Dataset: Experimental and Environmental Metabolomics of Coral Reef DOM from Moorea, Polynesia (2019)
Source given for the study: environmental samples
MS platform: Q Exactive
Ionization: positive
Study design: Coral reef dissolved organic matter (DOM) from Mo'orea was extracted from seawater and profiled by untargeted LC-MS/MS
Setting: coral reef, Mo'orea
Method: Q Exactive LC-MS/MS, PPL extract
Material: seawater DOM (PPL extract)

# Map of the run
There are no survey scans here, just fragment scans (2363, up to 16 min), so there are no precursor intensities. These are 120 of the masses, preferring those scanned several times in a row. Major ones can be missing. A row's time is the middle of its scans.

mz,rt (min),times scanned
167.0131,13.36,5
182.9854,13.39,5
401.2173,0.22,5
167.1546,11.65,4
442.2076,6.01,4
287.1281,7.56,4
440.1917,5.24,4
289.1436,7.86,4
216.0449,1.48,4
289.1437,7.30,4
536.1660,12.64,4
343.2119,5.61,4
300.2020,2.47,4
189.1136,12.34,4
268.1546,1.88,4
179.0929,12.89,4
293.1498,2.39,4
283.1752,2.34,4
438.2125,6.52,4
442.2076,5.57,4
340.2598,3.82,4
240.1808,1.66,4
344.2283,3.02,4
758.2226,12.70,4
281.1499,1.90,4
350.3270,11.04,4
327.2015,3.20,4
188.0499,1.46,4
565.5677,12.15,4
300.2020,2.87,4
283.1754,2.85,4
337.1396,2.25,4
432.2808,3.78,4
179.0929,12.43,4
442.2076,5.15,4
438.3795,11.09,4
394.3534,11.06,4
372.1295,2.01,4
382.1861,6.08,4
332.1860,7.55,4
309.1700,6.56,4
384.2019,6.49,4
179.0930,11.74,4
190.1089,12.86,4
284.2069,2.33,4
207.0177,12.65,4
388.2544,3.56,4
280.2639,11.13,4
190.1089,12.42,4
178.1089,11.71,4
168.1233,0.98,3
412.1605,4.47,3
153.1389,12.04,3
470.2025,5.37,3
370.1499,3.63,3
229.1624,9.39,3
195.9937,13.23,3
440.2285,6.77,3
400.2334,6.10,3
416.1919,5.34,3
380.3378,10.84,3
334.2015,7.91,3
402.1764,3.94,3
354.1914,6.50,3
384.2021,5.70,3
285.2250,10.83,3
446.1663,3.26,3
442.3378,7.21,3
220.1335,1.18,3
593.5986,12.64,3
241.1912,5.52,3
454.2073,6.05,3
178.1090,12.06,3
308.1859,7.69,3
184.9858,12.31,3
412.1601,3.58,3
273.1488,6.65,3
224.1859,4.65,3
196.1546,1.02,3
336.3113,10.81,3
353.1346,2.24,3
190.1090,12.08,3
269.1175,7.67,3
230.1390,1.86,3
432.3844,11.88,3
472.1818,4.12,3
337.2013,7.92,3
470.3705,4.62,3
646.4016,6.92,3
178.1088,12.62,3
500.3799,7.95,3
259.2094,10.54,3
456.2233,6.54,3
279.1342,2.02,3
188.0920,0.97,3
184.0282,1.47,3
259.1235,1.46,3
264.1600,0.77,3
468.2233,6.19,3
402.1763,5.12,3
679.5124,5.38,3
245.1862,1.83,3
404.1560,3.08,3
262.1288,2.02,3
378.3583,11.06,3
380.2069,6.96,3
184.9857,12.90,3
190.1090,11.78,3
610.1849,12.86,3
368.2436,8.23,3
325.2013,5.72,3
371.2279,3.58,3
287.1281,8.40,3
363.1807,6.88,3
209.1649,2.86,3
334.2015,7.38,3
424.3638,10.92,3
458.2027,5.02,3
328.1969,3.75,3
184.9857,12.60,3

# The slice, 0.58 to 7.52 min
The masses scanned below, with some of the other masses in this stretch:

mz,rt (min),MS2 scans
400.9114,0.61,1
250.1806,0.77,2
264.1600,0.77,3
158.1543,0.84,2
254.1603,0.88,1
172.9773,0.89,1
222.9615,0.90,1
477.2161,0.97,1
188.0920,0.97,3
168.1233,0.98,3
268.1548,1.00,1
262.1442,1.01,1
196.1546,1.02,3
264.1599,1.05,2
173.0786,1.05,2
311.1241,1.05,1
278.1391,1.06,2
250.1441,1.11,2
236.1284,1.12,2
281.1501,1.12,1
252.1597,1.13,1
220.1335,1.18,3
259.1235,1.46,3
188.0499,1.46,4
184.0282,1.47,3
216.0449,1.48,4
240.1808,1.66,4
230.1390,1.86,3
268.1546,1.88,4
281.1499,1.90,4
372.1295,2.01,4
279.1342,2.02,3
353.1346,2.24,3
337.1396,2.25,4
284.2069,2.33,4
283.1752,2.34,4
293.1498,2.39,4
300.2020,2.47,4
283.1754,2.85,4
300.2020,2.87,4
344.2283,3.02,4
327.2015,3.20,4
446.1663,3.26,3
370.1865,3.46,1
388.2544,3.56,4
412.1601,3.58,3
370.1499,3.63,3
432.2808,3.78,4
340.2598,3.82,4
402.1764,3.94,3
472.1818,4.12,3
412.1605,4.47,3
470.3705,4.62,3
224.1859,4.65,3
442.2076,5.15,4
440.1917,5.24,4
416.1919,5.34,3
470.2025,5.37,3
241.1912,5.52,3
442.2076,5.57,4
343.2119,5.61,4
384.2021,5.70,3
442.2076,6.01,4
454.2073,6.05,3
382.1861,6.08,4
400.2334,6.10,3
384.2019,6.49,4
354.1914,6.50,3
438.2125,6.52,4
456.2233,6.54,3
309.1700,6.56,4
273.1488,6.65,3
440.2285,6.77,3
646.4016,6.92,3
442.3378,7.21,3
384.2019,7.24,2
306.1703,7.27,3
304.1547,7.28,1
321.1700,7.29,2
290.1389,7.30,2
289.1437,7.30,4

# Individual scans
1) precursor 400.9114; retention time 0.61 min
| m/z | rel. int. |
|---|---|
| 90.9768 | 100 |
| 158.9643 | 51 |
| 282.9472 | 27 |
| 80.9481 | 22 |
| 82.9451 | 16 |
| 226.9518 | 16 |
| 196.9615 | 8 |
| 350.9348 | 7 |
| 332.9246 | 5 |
Reads as inorganic or metal-containing ion. Confidence 0.65.

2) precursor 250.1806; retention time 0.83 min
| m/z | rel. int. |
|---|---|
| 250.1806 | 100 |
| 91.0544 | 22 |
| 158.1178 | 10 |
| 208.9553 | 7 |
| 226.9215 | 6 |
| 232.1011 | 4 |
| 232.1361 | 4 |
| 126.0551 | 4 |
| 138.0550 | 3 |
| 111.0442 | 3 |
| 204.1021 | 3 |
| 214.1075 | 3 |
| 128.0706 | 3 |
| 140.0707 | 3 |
Likely formula C15H23NO2 ([M+H]+, ion C15H24NO2+). Confidence 0.79.
Peak formulas, by exact mass: m/z 250.1806 precursor | m/z 158.1178 C8H16NO2+ (loss of C7H8) | m/z 140.0707 C7H10NO2+ | m/z 138.0550 C7H8NO2+ | m/z 128.0706 C6H10NO2+ | m/z 126.0551 C6H8NO2+ | m/z 111.0442 C6H7O2+ | m/z 91.0544 C7H7+

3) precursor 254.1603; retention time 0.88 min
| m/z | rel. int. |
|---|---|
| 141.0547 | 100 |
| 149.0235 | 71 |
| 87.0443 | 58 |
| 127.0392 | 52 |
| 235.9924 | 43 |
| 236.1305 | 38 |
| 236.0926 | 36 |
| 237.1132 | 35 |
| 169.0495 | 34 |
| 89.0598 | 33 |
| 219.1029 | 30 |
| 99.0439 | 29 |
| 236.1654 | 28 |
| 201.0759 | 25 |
The ion is C10H24NO6+. This scan alone may not settle the call.

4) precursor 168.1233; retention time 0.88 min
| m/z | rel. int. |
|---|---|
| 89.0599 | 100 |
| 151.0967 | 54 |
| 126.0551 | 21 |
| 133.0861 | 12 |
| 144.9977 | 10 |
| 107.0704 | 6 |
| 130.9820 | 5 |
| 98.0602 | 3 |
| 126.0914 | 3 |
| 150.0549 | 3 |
Likely Triethylene glycol, OCCOCCOCCO (C6H14O4, [M+NH4]+). Confidence 0.80. Class: Organooxygen compounds.
Peak formulas, by exact mass: m/z 151.0967 C6H15O4+ (loss of NH3) | m/z 133.0861 C6H13O3+ (loss of H2O + NH3) | m/z 107.0704 C4H11O3+ (*OCCOCCO) | m/z 89.0599 C4H9O2+ (*CCOCCO)
Chance of each structure for C6H14O4 [M+NH4]+: 80% Triethylene glycol, OCCOCCOCCO | 20% other

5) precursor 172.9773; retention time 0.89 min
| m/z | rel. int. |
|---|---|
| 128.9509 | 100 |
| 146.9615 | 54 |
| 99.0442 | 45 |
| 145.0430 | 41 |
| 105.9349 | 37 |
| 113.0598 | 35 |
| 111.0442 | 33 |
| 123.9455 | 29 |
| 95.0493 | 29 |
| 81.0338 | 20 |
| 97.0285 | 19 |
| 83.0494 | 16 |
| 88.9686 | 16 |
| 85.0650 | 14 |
Probably not a sample metabolite as such: iron adduct ion, FeC4H7NO3+. Confidence 0.93.

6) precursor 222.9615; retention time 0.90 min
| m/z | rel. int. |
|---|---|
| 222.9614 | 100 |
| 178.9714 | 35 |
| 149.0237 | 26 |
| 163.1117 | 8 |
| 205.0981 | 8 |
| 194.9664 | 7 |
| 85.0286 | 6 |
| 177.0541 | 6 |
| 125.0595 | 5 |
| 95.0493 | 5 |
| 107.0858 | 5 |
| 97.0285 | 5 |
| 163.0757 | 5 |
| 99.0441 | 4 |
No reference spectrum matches. No formula scored well. Mass differences fit CO to 194.9664, CO2 to 178.9714.

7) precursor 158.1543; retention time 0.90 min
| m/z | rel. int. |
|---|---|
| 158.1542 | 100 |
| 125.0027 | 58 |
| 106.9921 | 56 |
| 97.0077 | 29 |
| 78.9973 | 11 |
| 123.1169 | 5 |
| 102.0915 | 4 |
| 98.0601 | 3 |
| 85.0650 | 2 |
The ion is C9H20NO+. This scan alone may not settle the call. Much of the strong signal is not assigned to this ion.

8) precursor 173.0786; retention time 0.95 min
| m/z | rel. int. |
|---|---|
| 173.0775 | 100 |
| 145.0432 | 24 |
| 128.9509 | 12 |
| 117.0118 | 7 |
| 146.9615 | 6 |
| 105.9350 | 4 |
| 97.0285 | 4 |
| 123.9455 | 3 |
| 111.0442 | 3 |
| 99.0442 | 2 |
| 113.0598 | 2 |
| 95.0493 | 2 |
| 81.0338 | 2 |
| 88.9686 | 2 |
Elutes with scan 4, and the two masses fit one molecule, C6H14O4, as [M+NH4]+ there and [M+Na]+ here. The ion is then C6H14NaO4+.

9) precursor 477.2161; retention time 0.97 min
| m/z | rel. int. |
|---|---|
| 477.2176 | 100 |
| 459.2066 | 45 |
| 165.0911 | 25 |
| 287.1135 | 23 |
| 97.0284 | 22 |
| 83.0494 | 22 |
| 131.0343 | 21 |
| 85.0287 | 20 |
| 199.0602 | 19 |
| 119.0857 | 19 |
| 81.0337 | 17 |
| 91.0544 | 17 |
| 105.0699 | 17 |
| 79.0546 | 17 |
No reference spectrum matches. Tentative formulas, best first: C22H37O9S+, score 0.35. Mass differences fit H2O to 459.2066. Fragments with one fitting formula: 131.0343 C5H7O4+, 119.0857 C9H11+, 105.0699 C8H9+, 97.0284 C5H5O2+, 91.0544 C7H7+, 85.0287 C4H5O2+, 83.0494 C5H7O+, 81.0337 C5H5O+, 79.0546 C6H7+. Possible markers: 91.0544 (benzyl or tropylium).

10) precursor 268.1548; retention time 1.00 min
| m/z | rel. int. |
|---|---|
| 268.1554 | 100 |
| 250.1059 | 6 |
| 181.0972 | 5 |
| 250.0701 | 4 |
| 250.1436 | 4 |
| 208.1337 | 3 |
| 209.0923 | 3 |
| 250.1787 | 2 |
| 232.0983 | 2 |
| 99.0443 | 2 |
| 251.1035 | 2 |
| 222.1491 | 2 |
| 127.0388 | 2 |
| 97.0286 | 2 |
Ion formula probably C14H22NO4+. Confidence 0.58.
Peak formulas, by exact mass: m/z 268.1554 precursor | m/z 250.1436 C14H20NO3+ (loss of H2O) | m/z 222.1491 C13H20NO2+ (loss of CH2O2) | m/z 208.1337 C12H18NO2+ (loss of C2H4O2) | m/z 127.0388 C6H7O3+ | m/z 99.0443 C5H7O2+ | m/z 97.0286 C5H5O2+

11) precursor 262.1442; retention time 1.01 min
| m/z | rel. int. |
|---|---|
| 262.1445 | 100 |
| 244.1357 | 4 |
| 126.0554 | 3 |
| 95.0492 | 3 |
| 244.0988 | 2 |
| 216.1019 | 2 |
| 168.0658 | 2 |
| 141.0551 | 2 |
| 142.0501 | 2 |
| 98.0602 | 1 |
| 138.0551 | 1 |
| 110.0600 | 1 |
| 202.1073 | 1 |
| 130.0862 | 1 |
Ion formula probably C15H20NO3+. Confidence 0.76.
Peak formulas, by exact mass: m/z 262.1445 precursor | m/z 216.1019 C13H14NO2+ (loss of C2H6O) | m/z 168.0658 C8H10NO3+ (loss of C7H10) | m/z 142.0501 C6H8NO3+ | m/z 141.0551 C7H9O3+ | m/z 138.0551 C7H8NO2+ | m/z 130.0862 C6H12NO2+ | m/z 126.0554 C6H8NO2+ | m/z 110.0600 C6H8NO+ | m/z 98.0602 C5H8NO+ | m/z 95.0492 C6H7O+

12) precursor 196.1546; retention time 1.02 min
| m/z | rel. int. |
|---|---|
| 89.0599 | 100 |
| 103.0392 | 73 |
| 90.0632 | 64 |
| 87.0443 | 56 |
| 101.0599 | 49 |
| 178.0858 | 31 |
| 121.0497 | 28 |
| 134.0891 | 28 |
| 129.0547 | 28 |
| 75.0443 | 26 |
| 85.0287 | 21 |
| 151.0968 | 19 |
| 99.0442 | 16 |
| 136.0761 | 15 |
Ion formula probably C8H22NO4+. Confidence 0.53.
Peak formulas, by exact mass: m/z 151.0968 C6H15O4+ (loss of C2H7N) | m/z 103.0392 C4H7O3+ | m/z 101.0599 C5H9O2+ | m/z 99.0442 C5H7O2+ | m/z 89.0599 C4H9O2+ | m/z 87.0443 C4H7O2+ | m/z 85.0287 C4H5O2+ | m/z 75.0443 C3H7O2+

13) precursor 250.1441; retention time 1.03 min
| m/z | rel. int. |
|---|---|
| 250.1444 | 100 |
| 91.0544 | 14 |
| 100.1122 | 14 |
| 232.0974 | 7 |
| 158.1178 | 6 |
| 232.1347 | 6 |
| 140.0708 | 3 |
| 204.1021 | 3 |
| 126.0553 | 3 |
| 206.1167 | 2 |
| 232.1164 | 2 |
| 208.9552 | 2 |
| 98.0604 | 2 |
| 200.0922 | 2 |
The ion is C14H20NO3+. Confidence 0.99.
Peak formulas, by exact mass: m/z 250.1444 precursor | m/z 204.1021 C12H14NO2+ (loss of C2H6O) | m/z 158.1178 C8H16NO2+ (loss of C6H4O) | m/z 140.0708 C7H10NO2+ | m/z 126.0553 C6H8NO2+ | m/z 100.1122 C6H14N+ | m/z 98.0604 C5H8NO+ | m/z 91.0544 C7H7+

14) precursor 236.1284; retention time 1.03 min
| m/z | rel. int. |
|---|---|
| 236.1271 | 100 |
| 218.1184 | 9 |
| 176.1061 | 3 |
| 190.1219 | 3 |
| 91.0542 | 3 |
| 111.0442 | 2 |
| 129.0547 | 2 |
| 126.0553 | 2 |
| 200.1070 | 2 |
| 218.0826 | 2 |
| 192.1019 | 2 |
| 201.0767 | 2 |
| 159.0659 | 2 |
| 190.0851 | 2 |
The ion is C13H18NO3+. Confidence 0.98.
Peak formulas, by exact mass: m/z 236.1271 precursor | m/z 218.1184 C13H16NO2+ (loss of H2O) | m/z 200.1070 C13H14NO+ (loss of 2 H2O) | m/z 192.1019 C11H14NO2+ (loss of C2H4O) | m/z 129.0547 C6H9O3+ | m/z 126.0553 C6H8NO2+ | m/z 111.0442 C6H7O2+ | m/z 91.0542 C7H7+

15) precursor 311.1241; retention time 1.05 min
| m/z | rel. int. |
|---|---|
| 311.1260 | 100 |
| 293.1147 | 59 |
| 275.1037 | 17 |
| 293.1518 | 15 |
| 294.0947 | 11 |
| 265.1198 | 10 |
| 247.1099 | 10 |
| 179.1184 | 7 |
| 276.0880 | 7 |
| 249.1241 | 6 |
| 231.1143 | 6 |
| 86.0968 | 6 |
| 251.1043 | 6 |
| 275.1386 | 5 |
Likely formula C14H18N2O6 ([M+H]+, ion C14H19N2O6+).

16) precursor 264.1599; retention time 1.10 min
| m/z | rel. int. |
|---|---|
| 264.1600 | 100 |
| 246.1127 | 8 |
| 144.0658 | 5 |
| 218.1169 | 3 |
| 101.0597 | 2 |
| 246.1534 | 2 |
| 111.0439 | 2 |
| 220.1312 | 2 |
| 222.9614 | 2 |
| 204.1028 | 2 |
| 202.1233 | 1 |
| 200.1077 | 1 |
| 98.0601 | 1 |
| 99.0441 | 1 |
The ion is C15H22NO3+. Confidence 0.91.
Peak formulas, by exact mass: m/z 264.1600 precursor | m/z 204.1028 C12H14NO2+ (loss of C3H8O) | m/z 202.1233 C13H16NO+ (loss of C2H6O2) | m/z 200.1077 C13H14NO+ | m/z 144.0658 C6H10NO3+ | m/z 111.0439 C6H7O2+ | m/z 101.0597 C5H9O2+ | m/z 99.0441 C5H7O2+ | m/z 98.0601 C5H8NO+

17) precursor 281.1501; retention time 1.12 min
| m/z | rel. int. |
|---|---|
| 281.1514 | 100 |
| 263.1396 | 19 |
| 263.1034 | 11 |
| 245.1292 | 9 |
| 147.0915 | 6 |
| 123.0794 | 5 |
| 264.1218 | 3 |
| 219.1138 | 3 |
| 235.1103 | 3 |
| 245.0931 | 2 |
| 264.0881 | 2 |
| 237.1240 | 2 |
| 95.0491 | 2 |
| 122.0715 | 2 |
Ion formula probably C14H21N2O4+. Confidence 0.54.
Peak formulas, by exact mass: m/z 281.1514 precursor | m/z 263.1396 C14H19N2O3+ (loss of H2O) | m/z 245.1292 C14H17N2O2+ (loss of 2 H2O) | m/z 237.1240 C12H17N2O3+ (loss of C2H4O) | m/z 219.1138 C12H15N2O2+ (loss of C2H6O2) | m/z 147.0915 C9H11N2+ | m/z 95.0491 C6H7O+

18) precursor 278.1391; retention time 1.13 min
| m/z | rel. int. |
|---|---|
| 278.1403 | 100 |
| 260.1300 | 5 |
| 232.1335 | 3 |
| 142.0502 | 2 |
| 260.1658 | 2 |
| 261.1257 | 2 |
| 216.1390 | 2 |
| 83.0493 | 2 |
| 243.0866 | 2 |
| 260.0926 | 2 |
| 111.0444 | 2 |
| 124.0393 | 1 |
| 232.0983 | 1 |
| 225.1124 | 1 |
The ion is C15H20NO4+. Confidence 0.92.
Peak formulas, by exact mass: m/z 278.1403 precursor | m/z 232.1335 C14H18NO2+ (loss of CH2O2) | m/z 225.1124 C12H17O4+ (loss of C3H3N) | m/z 216.1390 C14H18NO+ (loss of CH2O3) | m/z 142.0502 C6H8NO3+ | m/z 124.0393 C6H6NO2+ | m/z 111.0444 C6H7O2+ | m/z 83.0493 C5H7O+

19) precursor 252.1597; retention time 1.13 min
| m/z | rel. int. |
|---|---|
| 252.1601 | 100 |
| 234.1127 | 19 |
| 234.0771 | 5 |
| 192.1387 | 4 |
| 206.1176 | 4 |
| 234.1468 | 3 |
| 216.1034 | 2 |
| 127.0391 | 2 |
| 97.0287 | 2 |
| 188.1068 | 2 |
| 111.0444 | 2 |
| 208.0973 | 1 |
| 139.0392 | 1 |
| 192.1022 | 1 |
Ion formula probably C14H22NO3+.

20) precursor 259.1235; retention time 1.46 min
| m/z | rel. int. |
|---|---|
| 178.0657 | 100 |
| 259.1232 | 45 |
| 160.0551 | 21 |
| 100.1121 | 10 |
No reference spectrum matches. Tentative formulas, best first: C18H15N2+, score 0.70. If right, neutral C18H14N2, [M+H]+. Fragments with one fitting formula: 100.1121 C6H14N+.

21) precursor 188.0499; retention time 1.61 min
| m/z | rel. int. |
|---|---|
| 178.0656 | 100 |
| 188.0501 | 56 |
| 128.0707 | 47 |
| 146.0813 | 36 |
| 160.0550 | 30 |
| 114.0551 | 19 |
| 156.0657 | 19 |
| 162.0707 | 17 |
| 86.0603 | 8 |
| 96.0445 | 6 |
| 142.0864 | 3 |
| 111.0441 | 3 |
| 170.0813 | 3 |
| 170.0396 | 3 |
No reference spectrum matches. No formula scored well. Mass differences fit CO to 160.0550. Fragments with one fitting formula: 128.0707 C6H10NO2+, 114.0551 C5H8NO2+, 96.0445 C5H6NO+, 86.0603 C4H8NO+.

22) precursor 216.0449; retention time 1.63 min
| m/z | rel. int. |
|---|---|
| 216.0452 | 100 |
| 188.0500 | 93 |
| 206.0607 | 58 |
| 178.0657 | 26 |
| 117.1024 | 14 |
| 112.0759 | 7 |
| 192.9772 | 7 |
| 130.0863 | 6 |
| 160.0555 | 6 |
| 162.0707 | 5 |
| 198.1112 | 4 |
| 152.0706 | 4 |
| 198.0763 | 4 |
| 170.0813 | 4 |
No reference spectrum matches. No formula scored well. Mass differences fit CO to 188.0500. Fragments with one fitting formula: 112.0759 C6H10NO+.

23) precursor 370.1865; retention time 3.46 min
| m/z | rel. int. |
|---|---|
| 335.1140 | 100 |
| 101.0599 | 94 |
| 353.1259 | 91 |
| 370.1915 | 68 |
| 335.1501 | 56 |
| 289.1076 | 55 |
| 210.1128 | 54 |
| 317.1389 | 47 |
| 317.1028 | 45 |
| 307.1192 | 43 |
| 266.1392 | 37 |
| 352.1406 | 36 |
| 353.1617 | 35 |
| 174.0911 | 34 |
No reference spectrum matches. No formula scored well. Mass differences fit H2O + NH3 to 335.1501. Fragments with one fitting formula: 174.0911 C11H12NO+, 101.0599 C5H9O2+.

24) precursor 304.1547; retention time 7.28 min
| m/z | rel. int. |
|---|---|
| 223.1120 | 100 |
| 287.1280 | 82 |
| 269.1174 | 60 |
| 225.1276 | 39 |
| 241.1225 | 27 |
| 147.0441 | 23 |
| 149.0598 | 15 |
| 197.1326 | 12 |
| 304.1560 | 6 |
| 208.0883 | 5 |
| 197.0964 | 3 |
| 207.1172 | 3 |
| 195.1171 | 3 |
The ion is C17H22NO4+. Confidence 1.00.
Peak formulas, by exact mass: m/z 304.1560 precursor | m/z 287.1280 C17H19O4+ (loss of NH3) | m/z 269.1174 C17H17O3+ (loss of H2O + NH3) | m/z 241.1225 C16H17O2+ (loss of CH5NO2) | m/z 225.1276 C16H17O+ (loss of CH5NO3) | m/z 223.1120 C16H15O+ | m/z 197.1326 C15H17+ | m/z 149.0598 C9H9O2+ | m/z 147.0441 C9H7O2+

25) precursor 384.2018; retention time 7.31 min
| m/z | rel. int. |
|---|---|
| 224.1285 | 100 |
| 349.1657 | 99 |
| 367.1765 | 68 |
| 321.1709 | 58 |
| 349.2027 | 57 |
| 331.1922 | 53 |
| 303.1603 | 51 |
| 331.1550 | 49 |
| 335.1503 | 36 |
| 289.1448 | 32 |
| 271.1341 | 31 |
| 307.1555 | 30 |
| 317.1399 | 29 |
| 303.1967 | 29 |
The ion is C19H30NO7+. Confidence 1.00.
Peak formulas, by exact mass: m/z 367.1765 C19H27O7+ (loss of NH3) | m/z 349.1657 C19H25O6+ (loss of H2O + NH3) | m/z 335.1503 C18H23O6+ | m/z 331.1550 C19H23O5+ (loss of 2 H2O + NH3) | m/z 321.1709 C18H25O5+ (loss of CH5NO2) | m/z 317.1399 C18H21O5+ | m/z 307.1555 C17H23O5+ (loss of C2H7NO2) | m/z 303.1603 C18H23O4+ | m/z 289.1448 C17H21O4+ | m/z 271.1341 C17H19O3+ | m/z 224.1285 C12H18NO3+

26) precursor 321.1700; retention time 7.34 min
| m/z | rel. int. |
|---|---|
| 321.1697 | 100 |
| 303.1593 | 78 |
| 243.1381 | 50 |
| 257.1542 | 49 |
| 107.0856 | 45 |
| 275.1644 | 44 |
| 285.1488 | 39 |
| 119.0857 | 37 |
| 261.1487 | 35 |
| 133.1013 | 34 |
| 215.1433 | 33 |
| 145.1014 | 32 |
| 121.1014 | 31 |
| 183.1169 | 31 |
The ion is C18H25O5+. Confidence 1.00.
Peak formulas, by exact mass: m/z 321.1697 precursor | m/z 303.1593 C18H23O4+ (loss of H2O) | m/z 285.1488 C18H21O3+ (loss of 2 H2O) | m/z 275.1644 C17H23O3+ (loss of CH2O2) | m/z 261.1487 C16H21O3+ (loss of C2H4O2) | m/z 257.1542 C17H21O2+ (loss of CH2O2 + H2O) | m/z 243.1381 C16H19O2+ (loss of C2H6O3) | m/z 215.1433 C15H19O+ | m/z 183.1169 C14H15+ | m/z 145.1014 C11H13+ | m/z 133.1013 C10H13+ | m/z 121.1014 C9H13+ | m/z 119.0857 C9H11+ | m/z 107.0856 C8H11+

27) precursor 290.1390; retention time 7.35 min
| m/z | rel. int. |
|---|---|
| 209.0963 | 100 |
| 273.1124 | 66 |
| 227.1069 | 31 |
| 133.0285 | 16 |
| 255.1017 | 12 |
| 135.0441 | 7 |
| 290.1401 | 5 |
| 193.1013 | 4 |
The ion is C16H20NO4+. Confidence 1.00.
Peak formulas, by exact mass: m/z 290.1401 precursor | m/z 273.1124 C16H17O4+ (loss of NH3) | m/z 255.1017 C16H15O3+ (loss of H2O + NH3) | m/z 227.1069 C15H15O2+ (loss of CH5NO2) | m/z 209.0963 C15H13O+ | m/z 193.1013 C15H13+ | m/z 135.0441 C8H7O2+ | m/z 133.0285 C8H5O2+

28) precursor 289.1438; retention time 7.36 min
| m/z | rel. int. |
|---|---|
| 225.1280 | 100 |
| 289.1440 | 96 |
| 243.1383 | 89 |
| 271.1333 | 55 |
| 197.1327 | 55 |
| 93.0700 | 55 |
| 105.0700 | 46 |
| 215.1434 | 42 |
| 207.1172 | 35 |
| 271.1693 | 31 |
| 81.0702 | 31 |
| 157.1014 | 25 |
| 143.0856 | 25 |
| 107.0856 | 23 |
The ion is C17H21O4+. Confidence 1.00.
Peak formulas, by exact mass: m/z 289.1440 precursor | m/z 271.1333 C17H19O3+ (loss of H2O) | m/z 243.1383 C16H19O2+ (loss of CH2O2) | m/z 225.1280 C16H17O+ (loss of CH2O2 + H2O) | m/z 215.1434 C15H19O+ (loss of C2H2O3) | m/z 207.1172 C16H15+ | m/z 197.1327 C15H17+ (loss of C2H4O4) | m/z 157.1014 C12H13+ | m/z 143.0856 C11H11+ | m/z 107.0856 C8H11+ | m/z 105.0700 C8H9+ | m/z 93.0700 C7H9+ | m/z 81.0702 C6H9+

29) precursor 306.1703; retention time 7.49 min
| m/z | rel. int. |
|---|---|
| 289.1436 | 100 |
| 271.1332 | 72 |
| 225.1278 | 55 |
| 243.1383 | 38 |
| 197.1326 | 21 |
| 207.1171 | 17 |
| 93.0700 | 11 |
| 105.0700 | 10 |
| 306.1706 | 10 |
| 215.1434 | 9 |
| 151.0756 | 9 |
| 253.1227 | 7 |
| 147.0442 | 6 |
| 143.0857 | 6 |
Likely formula C17H20O4 ([M+NH4]+, ion C17H24NO4+). Confidence 0.99.
Peak formulas, by exact mass: m/z 306.1706 precursor | m/z 289.1436 C17H21O4+ (loss of NH3) | m/z 271.1332 C17H19O3+ (loss of H2O + NH3) | m/z 253.1227 C17H17O2+ (loss of 2 H2O + NH3) | m/z 243.1383 C16H19O2+ (loss of CH5NO2) | m/z 225.1278 C16H17O+ | m/z 215.1434 C15H19O+ (loss of C2H5NO3) | m/z 207.1171 C16H15+ | m/z 197.1326 C15H17+ | m/z 151.0756 C9H11O2+ | m/z 147.0442 C9H7O2+ | m/z 143.0857 C11H11+ | m/z 105.0700 C8H9+ | m/z 93.0700 C7H9+

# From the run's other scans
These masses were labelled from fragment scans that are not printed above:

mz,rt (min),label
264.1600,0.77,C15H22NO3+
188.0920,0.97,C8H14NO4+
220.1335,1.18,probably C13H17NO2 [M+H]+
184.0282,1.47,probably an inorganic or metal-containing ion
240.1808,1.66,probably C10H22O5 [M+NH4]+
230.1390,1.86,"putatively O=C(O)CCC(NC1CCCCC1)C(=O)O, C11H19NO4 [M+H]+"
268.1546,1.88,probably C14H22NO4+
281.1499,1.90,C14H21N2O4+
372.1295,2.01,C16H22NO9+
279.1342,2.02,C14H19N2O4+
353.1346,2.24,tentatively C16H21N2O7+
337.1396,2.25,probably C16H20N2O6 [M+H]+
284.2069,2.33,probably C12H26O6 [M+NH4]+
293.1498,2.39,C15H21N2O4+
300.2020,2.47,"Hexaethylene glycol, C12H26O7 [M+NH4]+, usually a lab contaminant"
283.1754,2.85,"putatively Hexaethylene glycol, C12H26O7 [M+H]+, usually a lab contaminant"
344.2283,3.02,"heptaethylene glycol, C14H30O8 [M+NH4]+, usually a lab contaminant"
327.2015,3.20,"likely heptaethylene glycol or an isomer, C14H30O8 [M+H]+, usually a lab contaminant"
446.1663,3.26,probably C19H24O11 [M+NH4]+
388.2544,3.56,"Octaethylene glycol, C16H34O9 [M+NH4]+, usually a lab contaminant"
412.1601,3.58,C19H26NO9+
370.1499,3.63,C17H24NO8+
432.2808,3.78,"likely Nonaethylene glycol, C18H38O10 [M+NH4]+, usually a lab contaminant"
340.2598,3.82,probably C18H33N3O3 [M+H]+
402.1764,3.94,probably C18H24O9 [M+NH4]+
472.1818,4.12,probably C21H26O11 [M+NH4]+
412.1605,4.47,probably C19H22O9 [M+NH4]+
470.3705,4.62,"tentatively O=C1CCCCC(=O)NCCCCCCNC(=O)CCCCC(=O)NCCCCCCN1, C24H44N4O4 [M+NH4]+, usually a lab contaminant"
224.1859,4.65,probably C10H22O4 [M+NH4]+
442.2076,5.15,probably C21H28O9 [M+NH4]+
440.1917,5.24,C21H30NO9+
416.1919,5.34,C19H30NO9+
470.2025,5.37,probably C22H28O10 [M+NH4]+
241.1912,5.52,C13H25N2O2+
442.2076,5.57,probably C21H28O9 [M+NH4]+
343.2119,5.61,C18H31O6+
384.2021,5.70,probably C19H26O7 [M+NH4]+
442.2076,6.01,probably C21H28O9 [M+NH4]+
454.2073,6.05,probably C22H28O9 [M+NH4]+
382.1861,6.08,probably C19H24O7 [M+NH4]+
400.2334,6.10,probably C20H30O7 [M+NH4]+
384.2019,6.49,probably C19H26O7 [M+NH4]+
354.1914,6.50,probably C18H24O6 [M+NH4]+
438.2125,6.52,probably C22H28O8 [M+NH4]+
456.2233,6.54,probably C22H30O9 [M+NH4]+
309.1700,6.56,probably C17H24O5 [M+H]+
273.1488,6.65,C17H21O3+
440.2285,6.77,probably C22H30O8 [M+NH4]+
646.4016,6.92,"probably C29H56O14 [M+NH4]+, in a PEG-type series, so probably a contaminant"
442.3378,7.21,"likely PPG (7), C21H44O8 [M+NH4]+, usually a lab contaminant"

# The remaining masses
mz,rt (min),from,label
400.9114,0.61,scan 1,probably an inorganic or metal-containing ion
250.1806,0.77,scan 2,probably C15H23NO2 [M+H]+
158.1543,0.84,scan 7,probably C9H20NO+ (the spectrum may be mixed)
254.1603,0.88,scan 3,probably C10H24NO6+
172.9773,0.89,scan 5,probably an iron adduct ion
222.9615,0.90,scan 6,unlabelled
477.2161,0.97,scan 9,unlabelled
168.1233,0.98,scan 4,"likely Triethylene glycol, C6H14O4 [M+NH4]+, usually a lab contaminant"
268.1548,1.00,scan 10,tentatively C14H22NO4+
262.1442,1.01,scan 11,tentatively C15H20NO3+
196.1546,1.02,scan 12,tentatively C8H22NO4+
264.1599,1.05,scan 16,C15H22NO3+
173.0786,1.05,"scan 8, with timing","probably [M+Na]+ of the molecule that gives 168.1233 (likely Triethylene glycol), usually a lab contaminant"
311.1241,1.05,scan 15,probably C14H18N2O6 [M+H]+
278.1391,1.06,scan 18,C15H20NO4+
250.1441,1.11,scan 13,C14H20NO3+
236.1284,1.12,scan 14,C13H18NO3+
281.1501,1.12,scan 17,tentatively C14H21N2O4+
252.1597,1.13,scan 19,tentatively C14H22NO3+
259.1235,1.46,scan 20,unlabelled
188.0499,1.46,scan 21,unlabelled
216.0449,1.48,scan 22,unlabelled
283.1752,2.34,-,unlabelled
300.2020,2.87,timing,"probably [M+NH4]+ of the molecule that gives 283.1754 (putatively Hexaethylene glycol), usually a lab contaminant"
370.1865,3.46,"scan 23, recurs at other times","unlabelled (perhaps background, or a peak's tail)"
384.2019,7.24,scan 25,C19H30NO7+
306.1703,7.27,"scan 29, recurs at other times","probably C17H20O4 [M+NH4]+ (perhaps background, or a peak's tail)"
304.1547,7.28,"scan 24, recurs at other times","C17H22NO4+ (perhaps background, or a peak's tail)"
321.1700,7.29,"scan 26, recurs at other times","C18H25O5+ (perhaps background, or a peak's tail)"
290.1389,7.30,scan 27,C16H20NO4+
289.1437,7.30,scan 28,C17H21O4+

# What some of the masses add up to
- At 0.98 min, 2 masses probably come from one molecule, likely Triethylene glycol (C6H14O4), usually a lab contaminant: 168.1233 [M+NH4]+ and 173.0786 [M+Na]+.
- At 2.85 min, 2 masses probably come from one molecule, putatively Hexaethylene glycol (C12H26O7), usually a lab contaminant: 283.1754 [M+H]+ and 300.2020 [M+NH4]+.